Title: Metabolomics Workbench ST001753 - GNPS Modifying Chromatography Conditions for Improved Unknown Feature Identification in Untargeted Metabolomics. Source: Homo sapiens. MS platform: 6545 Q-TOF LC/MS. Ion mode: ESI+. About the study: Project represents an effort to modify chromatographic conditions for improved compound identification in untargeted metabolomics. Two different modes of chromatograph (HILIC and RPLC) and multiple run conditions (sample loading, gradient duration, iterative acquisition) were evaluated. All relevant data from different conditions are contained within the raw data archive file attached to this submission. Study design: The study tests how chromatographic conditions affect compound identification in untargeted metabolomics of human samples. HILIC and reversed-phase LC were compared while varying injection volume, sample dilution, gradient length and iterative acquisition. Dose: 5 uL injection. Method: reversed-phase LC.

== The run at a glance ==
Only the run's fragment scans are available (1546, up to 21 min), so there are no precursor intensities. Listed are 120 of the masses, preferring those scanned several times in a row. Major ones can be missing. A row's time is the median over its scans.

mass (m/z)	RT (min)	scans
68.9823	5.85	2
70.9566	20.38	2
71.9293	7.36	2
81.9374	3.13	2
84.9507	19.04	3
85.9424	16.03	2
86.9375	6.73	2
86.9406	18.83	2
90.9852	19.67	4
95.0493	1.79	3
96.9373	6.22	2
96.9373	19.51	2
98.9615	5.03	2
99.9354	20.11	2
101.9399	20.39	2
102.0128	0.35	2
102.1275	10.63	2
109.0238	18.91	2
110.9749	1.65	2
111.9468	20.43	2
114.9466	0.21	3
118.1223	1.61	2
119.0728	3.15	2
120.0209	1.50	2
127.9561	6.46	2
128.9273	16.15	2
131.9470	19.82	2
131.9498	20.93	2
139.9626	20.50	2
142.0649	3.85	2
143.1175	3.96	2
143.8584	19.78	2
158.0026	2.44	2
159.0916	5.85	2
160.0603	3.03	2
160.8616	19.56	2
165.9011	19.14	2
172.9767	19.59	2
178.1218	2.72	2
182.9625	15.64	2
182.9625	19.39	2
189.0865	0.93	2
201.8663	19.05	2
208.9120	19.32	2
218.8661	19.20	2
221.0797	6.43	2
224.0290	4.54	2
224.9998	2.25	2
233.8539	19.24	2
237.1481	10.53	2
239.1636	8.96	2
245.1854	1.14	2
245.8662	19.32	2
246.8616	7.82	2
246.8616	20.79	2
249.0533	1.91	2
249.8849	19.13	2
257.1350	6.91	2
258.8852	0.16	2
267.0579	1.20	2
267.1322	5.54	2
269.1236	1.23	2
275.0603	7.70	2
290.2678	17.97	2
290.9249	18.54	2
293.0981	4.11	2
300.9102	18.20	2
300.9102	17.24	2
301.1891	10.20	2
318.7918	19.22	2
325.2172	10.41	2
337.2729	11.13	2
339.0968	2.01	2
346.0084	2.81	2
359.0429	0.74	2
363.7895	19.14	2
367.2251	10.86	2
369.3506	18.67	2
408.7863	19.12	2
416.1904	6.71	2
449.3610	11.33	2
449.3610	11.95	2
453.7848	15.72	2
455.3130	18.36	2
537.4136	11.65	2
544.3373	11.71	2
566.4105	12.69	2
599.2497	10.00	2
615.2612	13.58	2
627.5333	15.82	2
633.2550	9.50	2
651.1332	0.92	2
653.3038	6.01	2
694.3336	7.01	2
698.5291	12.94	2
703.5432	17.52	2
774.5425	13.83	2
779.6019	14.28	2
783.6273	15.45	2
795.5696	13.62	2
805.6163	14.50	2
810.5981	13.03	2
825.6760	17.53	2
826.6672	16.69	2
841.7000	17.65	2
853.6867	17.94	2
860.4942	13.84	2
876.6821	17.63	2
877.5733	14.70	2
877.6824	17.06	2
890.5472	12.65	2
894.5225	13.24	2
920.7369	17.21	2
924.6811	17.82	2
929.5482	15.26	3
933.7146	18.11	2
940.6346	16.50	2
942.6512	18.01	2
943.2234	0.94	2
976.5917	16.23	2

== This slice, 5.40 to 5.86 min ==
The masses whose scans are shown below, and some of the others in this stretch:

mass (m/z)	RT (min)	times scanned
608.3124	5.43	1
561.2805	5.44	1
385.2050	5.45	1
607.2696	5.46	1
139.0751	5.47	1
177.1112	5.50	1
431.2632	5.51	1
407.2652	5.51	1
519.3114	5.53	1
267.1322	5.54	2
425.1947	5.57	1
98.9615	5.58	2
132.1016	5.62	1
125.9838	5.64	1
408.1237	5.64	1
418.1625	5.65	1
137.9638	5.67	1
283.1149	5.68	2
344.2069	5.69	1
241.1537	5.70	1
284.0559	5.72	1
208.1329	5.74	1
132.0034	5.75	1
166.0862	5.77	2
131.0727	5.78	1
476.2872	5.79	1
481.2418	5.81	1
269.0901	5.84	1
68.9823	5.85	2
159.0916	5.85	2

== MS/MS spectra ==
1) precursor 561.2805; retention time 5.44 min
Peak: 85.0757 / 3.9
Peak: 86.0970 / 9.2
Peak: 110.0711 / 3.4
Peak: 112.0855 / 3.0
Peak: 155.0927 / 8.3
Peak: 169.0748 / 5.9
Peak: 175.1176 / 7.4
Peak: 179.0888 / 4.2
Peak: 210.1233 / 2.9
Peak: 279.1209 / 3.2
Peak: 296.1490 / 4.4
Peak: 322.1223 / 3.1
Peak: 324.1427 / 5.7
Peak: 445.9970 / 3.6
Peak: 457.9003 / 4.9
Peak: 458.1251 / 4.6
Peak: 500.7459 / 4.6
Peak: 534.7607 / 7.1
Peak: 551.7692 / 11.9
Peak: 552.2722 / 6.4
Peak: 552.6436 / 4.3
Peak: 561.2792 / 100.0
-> Small ions: 86.0970 C5H12N+, 85.0757 C4H9N2+. Often a marker: 86.0970 (leucine or isoleucine immonium); isomers are possible.

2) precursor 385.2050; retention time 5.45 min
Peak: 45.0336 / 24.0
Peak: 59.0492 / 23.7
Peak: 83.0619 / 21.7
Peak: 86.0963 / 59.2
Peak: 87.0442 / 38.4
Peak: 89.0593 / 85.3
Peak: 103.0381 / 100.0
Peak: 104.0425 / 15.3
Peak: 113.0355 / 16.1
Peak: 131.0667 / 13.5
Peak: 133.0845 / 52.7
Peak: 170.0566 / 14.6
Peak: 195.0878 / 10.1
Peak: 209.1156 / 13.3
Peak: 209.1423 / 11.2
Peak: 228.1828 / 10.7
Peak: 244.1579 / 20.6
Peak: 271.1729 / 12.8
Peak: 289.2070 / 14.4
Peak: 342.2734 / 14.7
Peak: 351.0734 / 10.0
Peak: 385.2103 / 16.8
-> Small ions: 103.0381 C4H7O3+, 89.0593 C4H9O2+, 87.0442 C4H7O2+, 86.0963 C5H12N+, 59.0492 C3H7O+, 45.0336 C2H5O+. Often a marker: 89.0593 (polyethylene glycol unit), 86.0963 (leucine or isoleucine immonium); isomers are possible.

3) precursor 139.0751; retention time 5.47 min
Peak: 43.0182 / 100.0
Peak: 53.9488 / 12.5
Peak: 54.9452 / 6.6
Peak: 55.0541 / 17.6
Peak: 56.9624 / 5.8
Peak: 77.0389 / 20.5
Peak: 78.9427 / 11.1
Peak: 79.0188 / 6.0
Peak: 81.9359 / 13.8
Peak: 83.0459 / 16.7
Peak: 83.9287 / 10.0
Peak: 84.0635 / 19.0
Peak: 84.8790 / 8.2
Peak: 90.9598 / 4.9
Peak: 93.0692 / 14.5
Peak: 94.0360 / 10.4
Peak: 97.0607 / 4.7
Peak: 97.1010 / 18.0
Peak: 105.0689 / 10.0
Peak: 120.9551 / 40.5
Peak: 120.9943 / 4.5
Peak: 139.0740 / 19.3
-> C8H11O2+; most likely C8H10O2 as [M+H]+. No structure assigned.
Peak assignments:
- 43.0182 = C2H3O+ (loss of C6H8O)
- 55.0541 = C4H7+ (loss of C4H4O2)
- 77.0389 = C6H5+ (loss of C2H6O2)
- 93.0692 = C7H9+ (loss of CH2O2)
- 139.0740 = C8H11O2+ (precursor)

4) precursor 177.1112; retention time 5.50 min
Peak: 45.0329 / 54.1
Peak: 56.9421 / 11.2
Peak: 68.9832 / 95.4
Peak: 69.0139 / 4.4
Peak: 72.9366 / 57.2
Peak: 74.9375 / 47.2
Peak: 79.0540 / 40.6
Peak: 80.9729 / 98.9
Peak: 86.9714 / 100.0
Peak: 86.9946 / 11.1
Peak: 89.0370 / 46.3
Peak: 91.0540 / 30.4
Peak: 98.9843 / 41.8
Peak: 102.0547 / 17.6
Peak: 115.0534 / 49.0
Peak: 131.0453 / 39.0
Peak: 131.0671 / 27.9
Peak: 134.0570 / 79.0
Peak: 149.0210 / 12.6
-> Small ions: 102.0547 C4H8NO2+, 45.0329 C2H5O+.

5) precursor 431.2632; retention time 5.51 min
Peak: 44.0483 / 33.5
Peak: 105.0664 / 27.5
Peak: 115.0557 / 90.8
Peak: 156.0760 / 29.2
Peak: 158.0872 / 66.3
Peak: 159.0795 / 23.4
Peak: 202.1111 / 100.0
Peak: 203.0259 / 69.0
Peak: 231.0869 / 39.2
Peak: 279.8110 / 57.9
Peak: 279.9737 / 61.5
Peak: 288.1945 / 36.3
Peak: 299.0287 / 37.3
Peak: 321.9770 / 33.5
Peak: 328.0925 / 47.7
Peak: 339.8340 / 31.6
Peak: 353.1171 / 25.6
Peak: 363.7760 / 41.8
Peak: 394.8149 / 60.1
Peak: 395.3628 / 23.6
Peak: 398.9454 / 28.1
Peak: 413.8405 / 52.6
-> Small ions: 44.0483 C2H6N+.

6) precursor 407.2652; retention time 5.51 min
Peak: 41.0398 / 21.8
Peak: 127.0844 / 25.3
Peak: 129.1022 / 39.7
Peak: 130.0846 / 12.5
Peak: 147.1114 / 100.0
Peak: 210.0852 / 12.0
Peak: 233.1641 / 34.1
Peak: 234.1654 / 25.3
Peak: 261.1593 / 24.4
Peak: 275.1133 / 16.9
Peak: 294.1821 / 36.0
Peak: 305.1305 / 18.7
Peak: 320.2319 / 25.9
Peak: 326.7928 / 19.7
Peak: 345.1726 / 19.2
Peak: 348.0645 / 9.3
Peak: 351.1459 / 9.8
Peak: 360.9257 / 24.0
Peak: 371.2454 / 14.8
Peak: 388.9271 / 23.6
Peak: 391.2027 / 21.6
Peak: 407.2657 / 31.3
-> Ion formula probably C21H35N4O4+.
Chance of each structure for C21H34N4O4 [M+H]+:
- FIK, CCC(C)C(NC(=O)C(N)Cc1ccccc1)C(=O)NC(CCCCN)C(=O)O: 29%
- isoleucylphenylalanyllysine, CCC(C)C(N)C(=O)NC(Cc1ccccc1)C(=O)NC(CCCCN)C(=O)O: 11%
- leucylphenylalanyllysine, CC(C)CC(N)C(=O)NC(Cc1ccccc1)C(=O)NC(CCCCN)C(=O)O: 6%
- phenylalanylleucyllysine, CC(C)CC(NC(=O)C(N)Cc1ccccc1)C(=O)NC(CCCCN)C(=O)O: 6%
- not listed: 48%
Peak assignments:
- 129.1022 = C6H13N2O+
- 130.0846 = C6H12NO2+
- 147.1114 = C6H15N2O2+
- 210.0852 = C9H12N3O3+ (loss of C12H23NO)
- 233.1641 = C14H21N2O+ (loss of C7H14N2O3)
- 261.1593 = C15H21N2O2+ (loss of C6H14N2O2)
- 275.1133 = C15H17NO4+•
- 320.2319 = C18H30N3O2+ (loss of C3H5NO2)
- 407.2657 = C21H35N4O4+ (precursor)

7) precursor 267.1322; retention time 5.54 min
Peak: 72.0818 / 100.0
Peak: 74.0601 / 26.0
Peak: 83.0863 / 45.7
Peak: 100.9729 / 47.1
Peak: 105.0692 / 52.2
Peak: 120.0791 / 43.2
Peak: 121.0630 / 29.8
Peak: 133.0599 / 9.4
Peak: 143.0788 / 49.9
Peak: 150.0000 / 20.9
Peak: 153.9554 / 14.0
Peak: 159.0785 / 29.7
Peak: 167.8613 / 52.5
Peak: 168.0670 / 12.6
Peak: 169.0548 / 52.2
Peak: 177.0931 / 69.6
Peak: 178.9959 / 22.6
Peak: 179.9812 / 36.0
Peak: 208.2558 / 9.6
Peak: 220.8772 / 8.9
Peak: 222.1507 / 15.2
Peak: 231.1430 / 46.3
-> Ion formula probably C11H20N2NaO4+. This ion alone may not settle the call.

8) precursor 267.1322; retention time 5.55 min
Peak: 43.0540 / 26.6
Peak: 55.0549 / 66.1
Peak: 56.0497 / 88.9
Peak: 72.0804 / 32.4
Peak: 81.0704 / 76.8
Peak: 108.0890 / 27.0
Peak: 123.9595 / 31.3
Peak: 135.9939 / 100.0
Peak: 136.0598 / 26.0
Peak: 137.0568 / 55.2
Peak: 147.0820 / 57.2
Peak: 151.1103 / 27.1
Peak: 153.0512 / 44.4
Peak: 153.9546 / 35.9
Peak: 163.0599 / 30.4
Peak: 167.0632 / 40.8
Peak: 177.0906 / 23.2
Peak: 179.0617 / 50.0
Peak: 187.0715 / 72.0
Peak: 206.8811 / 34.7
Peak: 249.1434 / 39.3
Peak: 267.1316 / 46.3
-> Ion formula probably C11H20N2NaO4+. This ion alone may not settle the call.
Peak assignments:
- 43.0540 = C3H7+
- 55.0549 = C4H7+
- 56.0497 = C3H6N+
- 72.0804 = C4H10N+ (loss of C7H10NNaO4)
- 81.0704 = C6H9+ (loss of C5H11N2NaO4)
- 136.0598 = C4H10NO4+ (loss of C7H10NNa)
- 137.0568 = C6H10NaO2+ (loss of C5H10N2O2)
- 151.1103 = C10H15O+ (loss of CH5N2NaO3)
- 153.0512 = C6H10NaO3+ (loss of C5H10N2O)
- 177.0906 = C11H13O2+
- 267.1316 = C11H20N2NaO4+ (precursor)

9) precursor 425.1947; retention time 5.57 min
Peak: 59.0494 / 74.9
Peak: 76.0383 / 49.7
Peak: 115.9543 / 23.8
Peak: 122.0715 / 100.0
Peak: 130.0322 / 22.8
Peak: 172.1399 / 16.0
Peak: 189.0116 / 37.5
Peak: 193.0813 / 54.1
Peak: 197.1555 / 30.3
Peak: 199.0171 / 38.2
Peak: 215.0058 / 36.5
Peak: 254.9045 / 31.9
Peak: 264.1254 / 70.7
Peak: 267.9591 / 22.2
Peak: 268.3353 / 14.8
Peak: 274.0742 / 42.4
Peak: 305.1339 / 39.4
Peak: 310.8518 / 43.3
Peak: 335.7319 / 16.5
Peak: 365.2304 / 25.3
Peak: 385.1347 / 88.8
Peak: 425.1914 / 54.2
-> Small ions: 76.0383 C2H6NO2+, 59.0494 C3H7O+.

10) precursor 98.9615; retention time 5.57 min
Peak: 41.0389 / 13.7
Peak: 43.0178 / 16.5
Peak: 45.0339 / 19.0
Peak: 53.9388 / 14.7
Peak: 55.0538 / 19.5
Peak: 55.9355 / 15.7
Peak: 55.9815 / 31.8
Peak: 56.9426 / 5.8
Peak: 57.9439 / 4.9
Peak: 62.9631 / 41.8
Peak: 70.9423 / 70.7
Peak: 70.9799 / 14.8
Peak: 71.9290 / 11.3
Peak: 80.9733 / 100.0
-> Likely inorganic or metal-containing ion.

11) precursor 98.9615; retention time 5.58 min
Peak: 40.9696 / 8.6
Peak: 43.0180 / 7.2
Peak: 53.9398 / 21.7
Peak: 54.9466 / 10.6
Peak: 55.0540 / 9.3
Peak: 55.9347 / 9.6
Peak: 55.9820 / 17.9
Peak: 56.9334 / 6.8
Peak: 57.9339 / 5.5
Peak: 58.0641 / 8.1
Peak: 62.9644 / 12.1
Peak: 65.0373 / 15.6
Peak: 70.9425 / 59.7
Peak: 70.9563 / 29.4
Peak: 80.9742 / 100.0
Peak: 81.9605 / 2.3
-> Likely inorganic or metal-containing ion.

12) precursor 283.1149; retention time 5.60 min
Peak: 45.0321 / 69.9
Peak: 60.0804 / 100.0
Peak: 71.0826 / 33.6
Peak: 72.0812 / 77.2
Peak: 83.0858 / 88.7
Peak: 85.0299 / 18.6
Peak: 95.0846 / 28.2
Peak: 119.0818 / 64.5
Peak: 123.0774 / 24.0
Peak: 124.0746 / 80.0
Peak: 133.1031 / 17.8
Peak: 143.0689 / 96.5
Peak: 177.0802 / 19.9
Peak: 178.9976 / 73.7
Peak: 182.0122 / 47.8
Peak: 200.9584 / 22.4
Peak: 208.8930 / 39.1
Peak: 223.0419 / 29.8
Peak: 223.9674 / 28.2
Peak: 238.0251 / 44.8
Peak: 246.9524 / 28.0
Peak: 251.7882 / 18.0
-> Small ions: 95.0846 C7H11+, 83.0858 C6H11+, 72.0812 C4H10N+, 60.0804 C3H10N+, 45.0321 C2H5O+.

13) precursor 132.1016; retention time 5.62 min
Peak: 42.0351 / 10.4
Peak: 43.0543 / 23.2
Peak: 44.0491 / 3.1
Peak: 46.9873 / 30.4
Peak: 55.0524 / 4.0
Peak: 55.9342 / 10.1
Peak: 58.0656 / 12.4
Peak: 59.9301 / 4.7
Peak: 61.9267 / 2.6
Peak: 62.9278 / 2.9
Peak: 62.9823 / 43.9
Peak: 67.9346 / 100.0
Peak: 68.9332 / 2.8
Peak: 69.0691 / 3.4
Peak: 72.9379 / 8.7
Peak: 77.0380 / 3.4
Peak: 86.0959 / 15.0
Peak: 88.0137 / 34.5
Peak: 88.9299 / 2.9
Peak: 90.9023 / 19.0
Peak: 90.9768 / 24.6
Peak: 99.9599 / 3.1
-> Ion formula probably C6H14NO2+. This spectrum alone may not be enough to confirm it. Much of the strong signal is not assigned to this ion.

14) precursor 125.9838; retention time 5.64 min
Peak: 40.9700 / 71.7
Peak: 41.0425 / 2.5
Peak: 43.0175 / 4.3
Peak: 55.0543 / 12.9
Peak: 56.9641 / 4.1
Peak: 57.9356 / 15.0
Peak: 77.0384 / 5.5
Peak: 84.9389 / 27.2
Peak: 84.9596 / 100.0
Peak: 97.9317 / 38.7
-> Likely inorganic or metal-containing ion.

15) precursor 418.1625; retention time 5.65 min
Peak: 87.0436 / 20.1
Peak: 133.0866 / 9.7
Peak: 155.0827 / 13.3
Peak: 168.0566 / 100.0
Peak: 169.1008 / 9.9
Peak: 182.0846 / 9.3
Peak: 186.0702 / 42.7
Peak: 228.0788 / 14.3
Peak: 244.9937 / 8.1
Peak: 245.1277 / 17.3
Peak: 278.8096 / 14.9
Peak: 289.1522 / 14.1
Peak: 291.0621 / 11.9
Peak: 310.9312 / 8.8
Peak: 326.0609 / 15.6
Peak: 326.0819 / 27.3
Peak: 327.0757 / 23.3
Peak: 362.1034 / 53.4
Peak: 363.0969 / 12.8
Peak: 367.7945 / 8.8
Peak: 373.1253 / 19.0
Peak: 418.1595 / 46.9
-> [M+H]+ of C19H28ClNO7; a weak lead is CC(NC(C)(C)C)C(OC1OC(C(=O)O)C(O)C(O)C1O)c1cccc(Cl)c1 or something close to it.

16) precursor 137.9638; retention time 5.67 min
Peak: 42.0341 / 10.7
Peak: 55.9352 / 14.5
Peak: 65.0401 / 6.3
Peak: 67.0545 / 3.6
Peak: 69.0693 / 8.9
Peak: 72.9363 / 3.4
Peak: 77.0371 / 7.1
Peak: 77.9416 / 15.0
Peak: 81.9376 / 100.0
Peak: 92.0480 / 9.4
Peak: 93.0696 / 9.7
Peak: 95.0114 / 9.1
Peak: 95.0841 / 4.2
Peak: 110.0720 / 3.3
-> Likely inorganic or metal-containing ion.

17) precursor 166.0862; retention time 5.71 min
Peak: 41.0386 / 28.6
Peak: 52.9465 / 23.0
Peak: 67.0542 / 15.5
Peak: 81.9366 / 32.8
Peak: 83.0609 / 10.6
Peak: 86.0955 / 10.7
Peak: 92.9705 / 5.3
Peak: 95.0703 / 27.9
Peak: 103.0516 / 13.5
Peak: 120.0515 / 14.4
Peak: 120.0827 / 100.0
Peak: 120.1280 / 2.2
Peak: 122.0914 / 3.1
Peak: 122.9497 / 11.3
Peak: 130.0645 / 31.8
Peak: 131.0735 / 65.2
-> C9H12NO2+; most likely C9H11NO2 as [M+H]+. No structure assigned.

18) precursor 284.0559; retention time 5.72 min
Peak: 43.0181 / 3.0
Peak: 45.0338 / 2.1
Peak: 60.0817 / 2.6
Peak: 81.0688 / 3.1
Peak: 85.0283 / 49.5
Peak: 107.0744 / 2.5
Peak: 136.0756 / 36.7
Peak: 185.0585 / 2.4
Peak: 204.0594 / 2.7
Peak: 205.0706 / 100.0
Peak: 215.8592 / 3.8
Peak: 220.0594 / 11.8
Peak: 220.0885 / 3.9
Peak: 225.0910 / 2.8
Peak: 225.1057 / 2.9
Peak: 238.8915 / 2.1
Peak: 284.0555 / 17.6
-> Tentatively Cc1c(OCC(F)(F)F)ccnc1CS(C)(=O)=O (C10H12F3NO3S, [M+H]+). Class: Pyridines and derivatives.
Chance of each structure for C10H12F3NO3S [M+H]+:
- Cc1c(OCC(F)(F)F)ccnc1CS(C)(=O)=O: 53%
- Cc1c(OCC(F)(F)F)ccnc1CS(=O)CO: 8%
- not listed: 39%
Peak assignments:
- 85.0283 = C4H5O2+ (loss of C6H8F3NOS)
- 284.0555 = C10H13F3NO3S+ (precursor)

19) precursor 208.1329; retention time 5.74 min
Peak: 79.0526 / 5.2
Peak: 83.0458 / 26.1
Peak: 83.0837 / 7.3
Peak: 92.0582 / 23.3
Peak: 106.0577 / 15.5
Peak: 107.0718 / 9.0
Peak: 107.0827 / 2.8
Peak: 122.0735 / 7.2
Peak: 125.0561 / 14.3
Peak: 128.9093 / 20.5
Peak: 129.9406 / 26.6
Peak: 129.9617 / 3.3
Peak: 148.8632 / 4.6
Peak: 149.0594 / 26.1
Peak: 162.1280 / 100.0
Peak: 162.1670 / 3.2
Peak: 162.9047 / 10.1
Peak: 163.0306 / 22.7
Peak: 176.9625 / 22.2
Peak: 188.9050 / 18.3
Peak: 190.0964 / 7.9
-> Ion formula C12H18NO2+; adduct and structure open. Much of the strong signal is not assigned to this ion.

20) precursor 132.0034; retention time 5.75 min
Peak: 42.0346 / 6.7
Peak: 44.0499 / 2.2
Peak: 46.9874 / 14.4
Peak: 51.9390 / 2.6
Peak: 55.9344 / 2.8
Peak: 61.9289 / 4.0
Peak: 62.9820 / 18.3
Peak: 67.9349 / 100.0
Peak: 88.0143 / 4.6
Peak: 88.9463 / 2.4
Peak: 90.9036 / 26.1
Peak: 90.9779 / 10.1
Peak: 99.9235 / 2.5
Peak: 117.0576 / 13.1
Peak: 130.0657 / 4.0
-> Likely inorganic or metal-containing ion.

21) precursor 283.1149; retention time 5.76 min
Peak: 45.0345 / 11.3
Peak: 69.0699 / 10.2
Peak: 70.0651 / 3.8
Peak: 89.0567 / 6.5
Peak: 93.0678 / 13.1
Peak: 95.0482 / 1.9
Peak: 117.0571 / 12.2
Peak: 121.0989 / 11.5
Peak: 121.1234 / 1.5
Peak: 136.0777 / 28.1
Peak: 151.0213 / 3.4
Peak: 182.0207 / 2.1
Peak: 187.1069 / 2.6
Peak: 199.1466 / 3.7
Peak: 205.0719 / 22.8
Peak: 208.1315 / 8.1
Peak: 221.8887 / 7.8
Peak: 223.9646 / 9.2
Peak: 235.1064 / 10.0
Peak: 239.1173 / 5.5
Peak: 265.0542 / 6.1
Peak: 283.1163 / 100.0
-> Small ions: 70.0651 C4H8N+, 69.0699 C5H9+.

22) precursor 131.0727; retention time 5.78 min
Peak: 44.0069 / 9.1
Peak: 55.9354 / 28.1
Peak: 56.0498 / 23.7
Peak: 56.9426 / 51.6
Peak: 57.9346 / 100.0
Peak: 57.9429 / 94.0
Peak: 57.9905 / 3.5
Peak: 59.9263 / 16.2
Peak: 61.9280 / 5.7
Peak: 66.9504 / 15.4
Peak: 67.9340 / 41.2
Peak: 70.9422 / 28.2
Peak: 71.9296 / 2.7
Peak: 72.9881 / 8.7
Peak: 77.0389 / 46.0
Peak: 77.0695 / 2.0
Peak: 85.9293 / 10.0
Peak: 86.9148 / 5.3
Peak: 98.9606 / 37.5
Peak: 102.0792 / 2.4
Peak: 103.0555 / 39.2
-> Small ions: 77.0389 C6H5+, 56.0498 C3H6N+.

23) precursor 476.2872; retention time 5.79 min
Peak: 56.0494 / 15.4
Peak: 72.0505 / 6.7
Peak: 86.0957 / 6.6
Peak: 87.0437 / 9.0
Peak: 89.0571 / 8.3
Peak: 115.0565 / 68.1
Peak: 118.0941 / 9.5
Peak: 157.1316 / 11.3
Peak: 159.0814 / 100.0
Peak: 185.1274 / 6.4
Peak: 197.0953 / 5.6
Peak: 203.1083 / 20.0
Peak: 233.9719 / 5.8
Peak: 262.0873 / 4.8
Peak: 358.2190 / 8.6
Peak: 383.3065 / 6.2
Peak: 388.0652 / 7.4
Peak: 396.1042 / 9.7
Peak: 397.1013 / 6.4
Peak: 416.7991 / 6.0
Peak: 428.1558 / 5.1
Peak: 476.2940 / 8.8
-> Small ions: 87.0437 C4H7O2+, 86.0957 C5H12N+, 56.0494 C3H6N+.

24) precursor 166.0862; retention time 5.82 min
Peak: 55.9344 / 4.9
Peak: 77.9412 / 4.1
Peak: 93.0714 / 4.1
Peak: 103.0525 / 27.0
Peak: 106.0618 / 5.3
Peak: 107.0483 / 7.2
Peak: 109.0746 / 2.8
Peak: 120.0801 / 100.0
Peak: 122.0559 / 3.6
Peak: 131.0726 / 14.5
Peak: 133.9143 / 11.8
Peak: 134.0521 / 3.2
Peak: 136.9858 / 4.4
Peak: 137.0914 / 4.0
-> C9H12NO2+; most likely C9H11NO2 as [M+H]+. No structure assigned. A better scan would help confirm this.
Chance of each structure for C9H11NO2 [M+H]+:
- Phenylalanine, NC(Cc1ccccc1)C(=O)O: 35%
- not listed: 65%
Peak assignments:
- 103.0525 = C8H7+ (loss of CH5NO2)
- 107.0483 = C7H7O+ (loss of C2H5NO)
- 120.0801 = C8H10N+ (loss of CH2O2)
- 131.0726 = C9H9N+•

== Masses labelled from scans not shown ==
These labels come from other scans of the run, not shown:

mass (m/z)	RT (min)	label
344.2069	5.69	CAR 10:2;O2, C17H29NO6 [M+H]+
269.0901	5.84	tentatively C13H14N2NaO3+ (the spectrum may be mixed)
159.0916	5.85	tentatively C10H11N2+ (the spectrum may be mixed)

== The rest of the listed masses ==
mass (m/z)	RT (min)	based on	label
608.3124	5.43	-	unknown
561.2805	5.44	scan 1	unknown
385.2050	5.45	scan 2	unknown
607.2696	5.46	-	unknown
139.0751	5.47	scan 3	probably C8H10O2 [M+H]+
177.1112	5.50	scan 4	unknown
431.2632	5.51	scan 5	unknown
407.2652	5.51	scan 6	tentatively C21H35N4O4+
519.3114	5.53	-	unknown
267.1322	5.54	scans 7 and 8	tentatively C11H20N2NaO4+
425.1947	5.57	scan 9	unknown
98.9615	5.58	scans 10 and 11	probably an inorganic or metal-containing ion
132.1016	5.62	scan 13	tentatively C6H14NO2+ (the spectrum may be mixed)
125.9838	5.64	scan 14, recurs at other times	probably an inorganic or metal-containing ion (perhaps background, or a peak's tail)
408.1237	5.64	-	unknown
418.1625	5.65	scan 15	tentatively CC(NC(C)(C)C)C(OC1OC(C(=O)O)C(O)C(O)C1O)c1cccc(Cl)c1 or an isomer, C19H28ClNO7 [M+H]+
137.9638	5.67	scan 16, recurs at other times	probably an inorganic or metal-containing ion (perhaps background, or a peak's tail)
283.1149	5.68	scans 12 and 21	unknown
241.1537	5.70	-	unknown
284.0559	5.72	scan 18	tentatively Cc1c(OCC(F)(F)F)ccnc1CS(C)(=O)=O, C10H12F3NO3S [M+H]+
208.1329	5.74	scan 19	probably C12H18NO2+ (the spectrum may be mixed)
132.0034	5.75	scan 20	probably an inorganic or metal-containing ion
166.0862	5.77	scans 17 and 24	probably C9H11NO2 [M+H]+
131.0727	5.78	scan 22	unknown
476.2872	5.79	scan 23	unknown
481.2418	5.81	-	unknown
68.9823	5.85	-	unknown